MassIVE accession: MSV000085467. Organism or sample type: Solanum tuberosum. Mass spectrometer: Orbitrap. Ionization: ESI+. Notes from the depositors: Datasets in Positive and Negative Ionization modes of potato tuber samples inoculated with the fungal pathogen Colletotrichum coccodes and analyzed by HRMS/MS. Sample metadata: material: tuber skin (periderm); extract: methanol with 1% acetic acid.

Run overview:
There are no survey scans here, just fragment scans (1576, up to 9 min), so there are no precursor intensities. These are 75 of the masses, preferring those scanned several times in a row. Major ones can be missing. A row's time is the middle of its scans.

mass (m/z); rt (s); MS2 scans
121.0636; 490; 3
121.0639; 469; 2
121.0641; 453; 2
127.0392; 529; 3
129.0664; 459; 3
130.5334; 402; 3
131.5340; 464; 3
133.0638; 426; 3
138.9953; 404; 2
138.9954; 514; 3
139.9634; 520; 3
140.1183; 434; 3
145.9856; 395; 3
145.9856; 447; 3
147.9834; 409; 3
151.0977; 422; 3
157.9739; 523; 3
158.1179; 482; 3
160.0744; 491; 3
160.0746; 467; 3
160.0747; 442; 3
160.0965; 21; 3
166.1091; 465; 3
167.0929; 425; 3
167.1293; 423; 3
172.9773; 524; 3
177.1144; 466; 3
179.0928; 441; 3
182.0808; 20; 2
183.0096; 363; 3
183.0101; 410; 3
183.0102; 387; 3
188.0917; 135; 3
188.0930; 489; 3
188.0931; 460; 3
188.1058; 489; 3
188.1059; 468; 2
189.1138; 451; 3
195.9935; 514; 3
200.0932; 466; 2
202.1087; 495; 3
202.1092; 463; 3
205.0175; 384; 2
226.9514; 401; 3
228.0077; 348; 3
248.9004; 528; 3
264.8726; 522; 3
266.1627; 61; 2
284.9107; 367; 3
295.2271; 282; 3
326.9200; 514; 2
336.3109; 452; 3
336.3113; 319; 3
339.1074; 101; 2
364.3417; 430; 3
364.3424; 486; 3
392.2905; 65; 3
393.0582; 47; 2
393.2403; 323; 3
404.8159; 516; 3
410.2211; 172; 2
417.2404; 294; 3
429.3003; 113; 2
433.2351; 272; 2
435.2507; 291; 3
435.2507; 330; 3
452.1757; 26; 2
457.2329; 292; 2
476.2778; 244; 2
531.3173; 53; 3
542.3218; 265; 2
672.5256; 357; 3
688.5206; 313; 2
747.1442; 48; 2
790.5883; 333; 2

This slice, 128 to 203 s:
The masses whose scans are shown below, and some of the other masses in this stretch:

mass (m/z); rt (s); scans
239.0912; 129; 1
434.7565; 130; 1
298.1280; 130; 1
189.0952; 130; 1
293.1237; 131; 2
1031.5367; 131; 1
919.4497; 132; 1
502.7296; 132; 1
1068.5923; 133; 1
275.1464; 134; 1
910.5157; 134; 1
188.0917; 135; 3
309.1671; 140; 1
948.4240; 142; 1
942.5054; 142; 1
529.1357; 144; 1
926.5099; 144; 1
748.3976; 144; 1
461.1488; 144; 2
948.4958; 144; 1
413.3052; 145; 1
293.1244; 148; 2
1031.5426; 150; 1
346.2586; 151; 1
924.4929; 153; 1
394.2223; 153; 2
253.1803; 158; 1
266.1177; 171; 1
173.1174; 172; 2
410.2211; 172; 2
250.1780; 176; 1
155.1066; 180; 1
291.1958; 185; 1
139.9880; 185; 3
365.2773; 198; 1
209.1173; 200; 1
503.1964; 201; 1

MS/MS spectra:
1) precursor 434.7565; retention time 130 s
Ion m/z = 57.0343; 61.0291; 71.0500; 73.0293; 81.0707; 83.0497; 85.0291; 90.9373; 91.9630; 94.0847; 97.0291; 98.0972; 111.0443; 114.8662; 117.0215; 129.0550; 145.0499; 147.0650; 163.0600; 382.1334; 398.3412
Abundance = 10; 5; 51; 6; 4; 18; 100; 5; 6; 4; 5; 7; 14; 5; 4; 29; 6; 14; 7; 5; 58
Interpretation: Small ions: 129.0550 C6H9O3+, 111.0443 C6H7O2+, 98.0972 C6H12N+, 97.0291 C5H5O2+, 85.0291 C4H5O2+, 83.0497 C5H7O+, 73.0293 C3H5O2+, 71.0500 C4H7O+, 61.0291 C2H5O2+, 57.0343 C3H5O+.

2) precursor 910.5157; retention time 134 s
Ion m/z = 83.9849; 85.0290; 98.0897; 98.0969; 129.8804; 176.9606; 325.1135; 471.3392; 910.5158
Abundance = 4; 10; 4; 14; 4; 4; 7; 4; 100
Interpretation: Tentative composition C47H76NO16+. (p = 0.55).
Peak formulas, by exact mass:
- m/z 83.9849 C3O3+•
- m/z 85.0290 C4H5O2+
- m/z 98.0969 C6H12N+
- m/z 325.1135 C12H21O10+
- m/z 910.5158 precursor

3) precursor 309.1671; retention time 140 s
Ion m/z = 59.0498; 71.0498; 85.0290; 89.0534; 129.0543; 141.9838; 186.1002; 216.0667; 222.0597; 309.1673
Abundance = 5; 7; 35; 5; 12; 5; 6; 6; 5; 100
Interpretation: Small ions: 85.0290 C4H5O2+, 71.0498 C4H7O+, 59.0498 C3H7O+.

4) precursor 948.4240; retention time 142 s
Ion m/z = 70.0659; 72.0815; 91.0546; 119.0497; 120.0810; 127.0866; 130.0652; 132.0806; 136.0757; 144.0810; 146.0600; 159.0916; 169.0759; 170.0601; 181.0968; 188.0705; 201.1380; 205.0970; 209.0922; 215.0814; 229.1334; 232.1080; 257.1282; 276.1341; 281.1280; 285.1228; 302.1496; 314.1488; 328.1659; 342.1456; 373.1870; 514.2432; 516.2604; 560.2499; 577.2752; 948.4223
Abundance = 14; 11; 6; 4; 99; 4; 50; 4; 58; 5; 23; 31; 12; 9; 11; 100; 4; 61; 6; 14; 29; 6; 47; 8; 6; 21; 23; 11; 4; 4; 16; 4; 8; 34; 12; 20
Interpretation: Likely formula C49H57N9O11 ([M+H]+, ion C49H58N9O11+). (p = 0.89). Class: Carboxylic acids and derivatives.
Peak formulas, by exact mass:
- m/z 70.0659 C4H8N+
- m/z 72.0815 C4H10N+
- m/z 91.0546 C7H7+
- m/z 120.0810 C8H10N+
- m/z 130.0652 C9H8N+
- m/z 132.0806 C9H10N+
- m/z 136.0757 C8H10NO+
- m/z 144.0810 C10H10N+
- m/z 146.0600 C9H8NO+
- m/z 159.0916 C10H11N2+
- m/z 169.0759 C11H9N2+
- m/z 170.0601 C11H8NO+
- m/z 181.0968 C9H13N2O2+
- m/z 188.0705 C11H10NO2+
- m/z 201.1380 C13H17N2+
- m/z 205.0970 C11H13N2O2+
- m/z 209.0922 C10H13N2O3+
- m/z 215.0814 C12H11N2O2+
- m/z 229.1334 C14H17N2O+
- m/z 232.1080 C12H14N3O2+
- m/z 257.1282 C15H17N2O2+
- m/z 276.1341 C14H18N3O3+
- m/z 281.1280 C17H17N2O2+
- m/z 302.1496 C16H20N3O3+
- m/z 314.1488 C13H16N9O+
- m/z 328.1659 C18H22N3O3+
- m/z 948.4223 precursor

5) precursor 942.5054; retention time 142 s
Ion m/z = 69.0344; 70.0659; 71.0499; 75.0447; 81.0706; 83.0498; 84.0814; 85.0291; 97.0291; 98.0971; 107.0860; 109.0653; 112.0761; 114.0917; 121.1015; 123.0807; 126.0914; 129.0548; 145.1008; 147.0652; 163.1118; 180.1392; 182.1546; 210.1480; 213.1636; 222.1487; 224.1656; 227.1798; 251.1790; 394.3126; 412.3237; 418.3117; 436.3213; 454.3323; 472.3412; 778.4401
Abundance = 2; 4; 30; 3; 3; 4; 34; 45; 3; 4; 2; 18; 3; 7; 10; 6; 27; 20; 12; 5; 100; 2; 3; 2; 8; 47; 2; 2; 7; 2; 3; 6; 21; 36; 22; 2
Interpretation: Small ions: 145.1008 C11H13+, 129.0548 C6H9O3+, 123.0807 C8H11O+, 121.1015 C9H13+, 114.0917 C6H12NO+, 109.0653 C7H9O+, 85.0291 C4H5O2+, 84.0814 C5H10N+, 71.0499 C4H7O+. Commonly read as 84.0814 (lysine or pipecolate immonium), though other structures fit.

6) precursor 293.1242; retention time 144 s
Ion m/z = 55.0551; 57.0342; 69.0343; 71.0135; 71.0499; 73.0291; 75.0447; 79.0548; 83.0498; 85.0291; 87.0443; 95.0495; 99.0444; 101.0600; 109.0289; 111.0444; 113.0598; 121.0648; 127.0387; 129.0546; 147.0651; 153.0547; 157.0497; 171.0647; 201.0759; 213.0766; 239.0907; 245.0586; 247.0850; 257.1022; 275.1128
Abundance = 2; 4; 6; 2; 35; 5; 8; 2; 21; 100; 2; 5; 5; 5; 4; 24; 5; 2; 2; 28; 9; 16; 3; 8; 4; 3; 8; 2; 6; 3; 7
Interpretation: Tentative composition C12H21O8+. This scan alone may not settle the call. (p = 0.81).
Peak formulas, by exact mass:
- m/z 69.0343 C4H5O+
- m/z 71.0499 C4H7O+
- m/z 73.0291 C3H5O2+
- m/z 75.0447 C3H7O2+
- m/z 83.0498 C5H7O+
- m/z 85.0291 C4H5O2+
- m/z 95.0495 C6H7O+
- m/z 99.0444 C5H7O2+
- m/z 101.0600 C5H9O2+
- m/z 109.0289 C6H5O2+
- m/z 111.0444 C6H7O2+
- m/z 113.0598 C6H9O2+
- m/z 129.0546 C6H9O3+
- m/z 147.0651 C6H11O4+
- m/z 153.0547 C8H9O3+
- m/z 171.0647 C8H11O4+
- m/z 239.0907 C12H15O5+ (3 H2O lost)
- m/z 275.1128 C12H19O7+ (H2O lost)
Possible structures for C12H22O9 [M+H-H2O]+ (probability):
- alpha-Rha-(1->2)-Rha, CC1OC(OC2C(O)OC(C)C(O)C2O)C(O)C(O)C1O (0.16)
- CC1OC(OC2C(C)OC(O)C(O)C2O)C(O)C(O)C1O (0.03)
- other (0.81)

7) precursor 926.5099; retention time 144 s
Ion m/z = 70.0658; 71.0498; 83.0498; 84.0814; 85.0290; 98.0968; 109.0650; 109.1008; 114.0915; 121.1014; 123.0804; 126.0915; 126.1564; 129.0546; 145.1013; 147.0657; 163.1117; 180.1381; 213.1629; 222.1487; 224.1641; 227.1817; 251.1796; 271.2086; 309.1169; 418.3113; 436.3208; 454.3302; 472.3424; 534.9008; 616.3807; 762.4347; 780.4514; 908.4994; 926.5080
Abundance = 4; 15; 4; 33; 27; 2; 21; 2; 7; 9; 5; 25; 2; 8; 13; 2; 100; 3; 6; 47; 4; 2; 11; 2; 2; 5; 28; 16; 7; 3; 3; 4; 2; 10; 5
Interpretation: Likely formula C47H75NO17 ([M+H]+, ion C47H76NO17+). (p = 0.82). Class: Steroids and steroid derivatives.
Peak formulas, by exact mass:
- m/z 71.0498 C4H7O+
- m/z 84.0814 C5H10N+
- m/z 85.0290 C4H5O2+
- m/z 109.0650 C7H9O+
- m/z 114.0915 C6H12NO+
- m/z 121.1014 C9H13+
- m/z 123.0804 C8H11O+
- m/z 126.0915 C7H12NO+
- m/z 129.0546 C6H9O3+
- m/z 145.1013 C11H13+
- m/z 163.1117 C11H15O+
- m/z 222.1487 C13H20NO2+
- m/z 224.1641 C13H22NO2+
- m/z 251.1796 C19H23+
- m/z 418.3113 C29H40NO+
- m/z 436.3208 C29H42NO2+
- m/z 472.3424 C29H46NO4+
- m/z 908.4994 C47H74NO16+ (H2O lost)
- m/z 926.5080 precursor

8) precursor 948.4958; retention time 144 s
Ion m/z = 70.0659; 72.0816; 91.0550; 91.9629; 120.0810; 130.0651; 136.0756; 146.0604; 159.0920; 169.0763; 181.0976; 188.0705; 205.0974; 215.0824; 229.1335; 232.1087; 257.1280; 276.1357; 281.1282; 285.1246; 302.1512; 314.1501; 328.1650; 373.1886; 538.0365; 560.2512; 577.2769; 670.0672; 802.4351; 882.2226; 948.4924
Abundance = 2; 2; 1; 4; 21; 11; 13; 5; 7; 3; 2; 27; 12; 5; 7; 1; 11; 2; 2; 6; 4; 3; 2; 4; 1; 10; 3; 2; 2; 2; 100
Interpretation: Likely formula C47H75NO17 ([M+Na]+, ion C47H75NNaO17+). This ion alone may not settle the call. (p = 0.75).
Peak formulas, by exact mass:
- m/z 70.0659 C4H8N+
- m/z 72.0816 C4H10N+
- m/z 91.0550 C7H7+
- m/z 120.0810 C8H10N+
- m/z 130.0651 C9H8N+
- m/z 136.0756 C8H10NO+
- m/z 146.0604 C9H8NO+
- m/z 188.0705 C11H10NO2+
- m/z 276.1357 C17H19NNaO+
- m/z 285.1246 C19H18NaO+
- m/z 302.1512 C19H21NNaO+
- m/z 577.2769 C32H42NaO8+
- m/z 802.4351 C41H65NNaO13+
- m/z 948.4924 precursor

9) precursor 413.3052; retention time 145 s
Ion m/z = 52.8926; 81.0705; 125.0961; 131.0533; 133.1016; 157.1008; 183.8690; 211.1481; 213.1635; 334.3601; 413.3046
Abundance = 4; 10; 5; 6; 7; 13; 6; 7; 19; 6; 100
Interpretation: Likely formula C27H40O3 ([M+H]+, ion C27H41O3+). (p = 0.70). Class: Steroids and steroid derivatives.
Peak formulas, by exact mass:
- m/z 81.0705 C6H9+
- m/z 125.0961 C8H13O+
- m/z 133.1016 C10H13+
- m/z 157.1008 C12H13+
- m/z 211.1481 C16H19+
- m/z 213.1635 C16H21+
- m/z 413.3046 precursor
Possible structures (probability):
- Calcipotriol, C=C1C(=CC=C2CCCC3(C)C2CCC3C(C)C=CC(O)C2CC2)CC(O)CC1O as [M+H]+ (0.40)
- CC(=O)OC1CCC2(C)C(=CCC3C2CCC2(C)C3CC3CCCCC32C(C)=O)C1 as [M+H]+ (0.13)
- dihydroxy-24-oxocalciol, C=C1C(=CC=C2CCCC3(C)C2CCC3C(C)CCC(=O)C(C)(C)O)CC(O)CC1O as [M+H-H2O]+ (0.05)
- C=C1C(=CC=C2CCCC3(C)C2CCC3C(C)CC=C(O)C2CC2)CC(O)CC1O as [M+H]+ (0.03)
- other (0.39)

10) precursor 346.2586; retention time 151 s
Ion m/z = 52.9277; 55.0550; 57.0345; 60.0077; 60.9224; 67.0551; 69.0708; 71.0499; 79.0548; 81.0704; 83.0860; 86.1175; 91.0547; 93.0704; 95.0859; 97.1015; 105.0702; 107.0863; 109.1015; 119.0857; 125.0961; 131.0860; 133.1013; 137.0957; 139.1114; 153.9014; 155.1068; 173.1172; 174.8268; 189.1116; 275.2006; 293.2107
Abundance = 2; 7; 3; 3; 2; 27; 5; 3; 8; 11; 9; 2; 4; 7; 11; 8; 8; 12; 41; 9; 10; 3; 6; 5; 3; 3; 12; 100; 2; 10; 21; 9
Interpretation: Likely formula C18H32O5 ([M+NH4]+, ion C18H36NO5+). (p = 0.86). Class: Fatty Acyls.
Peak formulas, by exact mass:
- m/z 55.0550 C4H7+
- m/z 67.0551 C5H7+
- m/z 69.0708 C5H9+
- m/z 79.0548 C6H7+
- m/z 81.0704 C6H9+
- m/z 83.0860 C6H11+
- m/z 91.0547 C7H7+
- m/z 93.0704 C7H9+
- m/z 95.0859 C7H11+
- m/z 97.1015 C7H13+
- m/z 105.0702 C8H9+
- m/z 107.0863 C8H11+
- m/z 109.1015 C8H13+
- m/z 119.0857 C9H11+
- m/z 125.0961 C8H13O+
- m/z 133.1013 C10H13+
- m/z 137.0957 C9H13O+
- m/z 155.1068 C9H15O2+
- m/z 173.1172 C9H17O3+
- m/z 189.1116 C9H17O4+
- m/z 275.2006 C18H27O2+
- m/z 293.2107 C18H29O3+ (2 H2O + NH3 lost)

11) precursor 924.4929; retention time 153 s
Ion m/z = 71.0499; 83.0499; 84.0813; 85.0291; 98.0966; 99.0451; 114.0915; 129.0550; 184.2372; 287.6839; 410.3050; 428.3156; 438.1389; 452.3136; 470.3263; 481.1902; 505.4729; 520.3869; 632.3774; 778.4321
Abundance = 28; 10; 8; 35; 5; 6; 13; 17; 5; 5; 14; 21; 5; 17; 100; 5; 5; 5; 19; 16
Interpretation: Tentative composition C47H74NO17+. (p = 0.60).
Peak formulas, by exact mass:
- m/z 71.0499 C4H7O+
- m/z 83.0499 C5H7O+
- m/z 84.0813 C5H10N+
- m/z 85.0291 C4H5O2+
- m/z 98.0966 C6H12N+
- m/z 99.0451 C5H7O2+
- m/z 114.0915 C6H12NO+
- m/z 129.0550 C6H9O3+
- m/z 410.3050 C27H40NO2+
- m/z 428.3156 C27H42NO3+
- m/z 438.1389 C20H24NO10+
- m/z 452.3136 C26H44O6+•
- m/z 470.3263 C29H44NO4+
- m/z 481.1902 C20H33O13+
- m/z 520.3869 C27H54NO8+

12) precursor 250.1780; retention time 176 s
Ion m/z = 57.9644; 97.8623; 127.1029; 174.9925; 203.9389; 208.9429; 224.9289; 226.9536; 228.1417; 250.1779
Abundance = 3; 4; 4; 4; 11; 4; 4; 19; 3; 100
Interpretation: Composition C13H25NNaO2+; not identified further. This ion alone may not settle the call.

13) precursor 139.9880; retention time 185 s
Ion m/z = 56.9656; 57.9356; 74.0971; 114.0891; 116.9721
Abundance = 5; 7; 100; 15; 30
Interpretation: Likely inorganic or metal-containing ion. This scan alone may not settle the call. (p = 0.78)

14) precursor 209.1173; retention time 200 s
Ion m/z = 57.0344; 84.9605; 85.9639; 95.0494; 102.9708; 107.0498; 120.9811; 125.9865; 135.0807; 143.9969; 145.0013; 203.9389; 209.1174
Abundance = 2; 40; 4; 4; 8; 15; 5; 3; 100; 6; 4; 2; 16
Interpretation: Tentative composition C12H17O3+. The call may need more than this one scan. (p = 0.83).
Peak formulas, by exact mass:
- m/z 107.0498 C7H7O+
- m/z 135.0807 C9H11O+ (C3H6O2 lost)
- m/z 209.1174 precursor

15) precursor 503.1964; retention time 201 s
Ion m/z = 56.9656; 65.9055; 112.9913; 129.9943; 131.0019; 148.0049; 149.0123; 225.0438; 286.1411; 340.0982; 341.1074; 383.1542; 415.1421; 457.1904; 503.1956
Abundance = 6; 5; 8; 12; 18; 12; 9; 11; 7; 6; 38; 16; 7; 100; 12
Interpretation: Tentative formulas, best first: C24H31N4O6S+ 0.18. Neutral losses: CH2O2 to 457.1904.

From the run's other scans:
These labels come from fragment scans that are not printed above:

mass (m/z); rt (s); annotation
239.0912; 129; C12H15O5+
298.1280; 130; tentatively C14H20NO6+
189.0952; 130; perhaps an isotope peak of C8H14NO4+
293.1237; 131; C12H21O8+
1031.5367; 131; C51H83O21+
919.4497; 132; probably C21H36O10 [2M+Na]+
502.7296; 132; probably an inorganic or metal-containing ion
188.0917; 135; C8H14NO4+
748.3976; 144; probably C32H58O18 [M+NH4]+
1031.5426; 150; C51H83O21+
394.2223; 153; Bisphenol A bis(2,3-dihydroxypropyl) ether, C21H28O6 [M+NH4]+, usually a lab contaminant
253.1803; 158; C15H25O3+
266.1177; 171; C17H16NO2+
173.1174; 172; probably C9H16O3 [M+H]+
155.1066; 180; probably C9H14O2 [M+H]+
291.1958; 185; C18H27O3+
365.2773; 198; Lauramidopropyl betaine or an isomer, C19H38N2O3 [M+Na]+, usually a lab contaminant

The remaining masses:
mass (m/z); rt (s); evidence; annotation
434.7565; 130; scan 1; not assigned
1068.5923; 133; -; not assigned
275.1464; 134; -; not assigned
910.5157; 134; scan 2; tentatively C47H76NO16+
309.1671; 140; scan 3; not assigned
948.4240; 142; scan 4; probably C49H57N9O11 [M+H]+
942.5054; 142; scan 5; not assigned
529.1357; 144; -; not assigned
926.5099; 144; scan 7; probably C47H75NO17 [M+H]+
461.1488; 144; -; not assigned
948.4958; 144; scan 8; probably C47H75NO17 [M+Na]+
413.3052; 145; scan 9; probably C27H40O3 [M+H]+
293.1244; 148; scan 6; tentatively C12H21O8+
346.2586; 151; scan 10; probably C18H32O5 [M+NH4]+
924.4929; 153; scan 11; tentatively C47H74NO17+
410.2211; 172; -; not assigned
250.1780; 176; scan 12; probably C13H25NNaO2+
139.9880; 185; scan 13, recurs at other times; probably an inorganic or metal-containing ion (perhaps background, or a peak's tail)
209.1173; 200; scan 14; tentatively C12H17O3+
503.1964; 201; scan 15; not assigned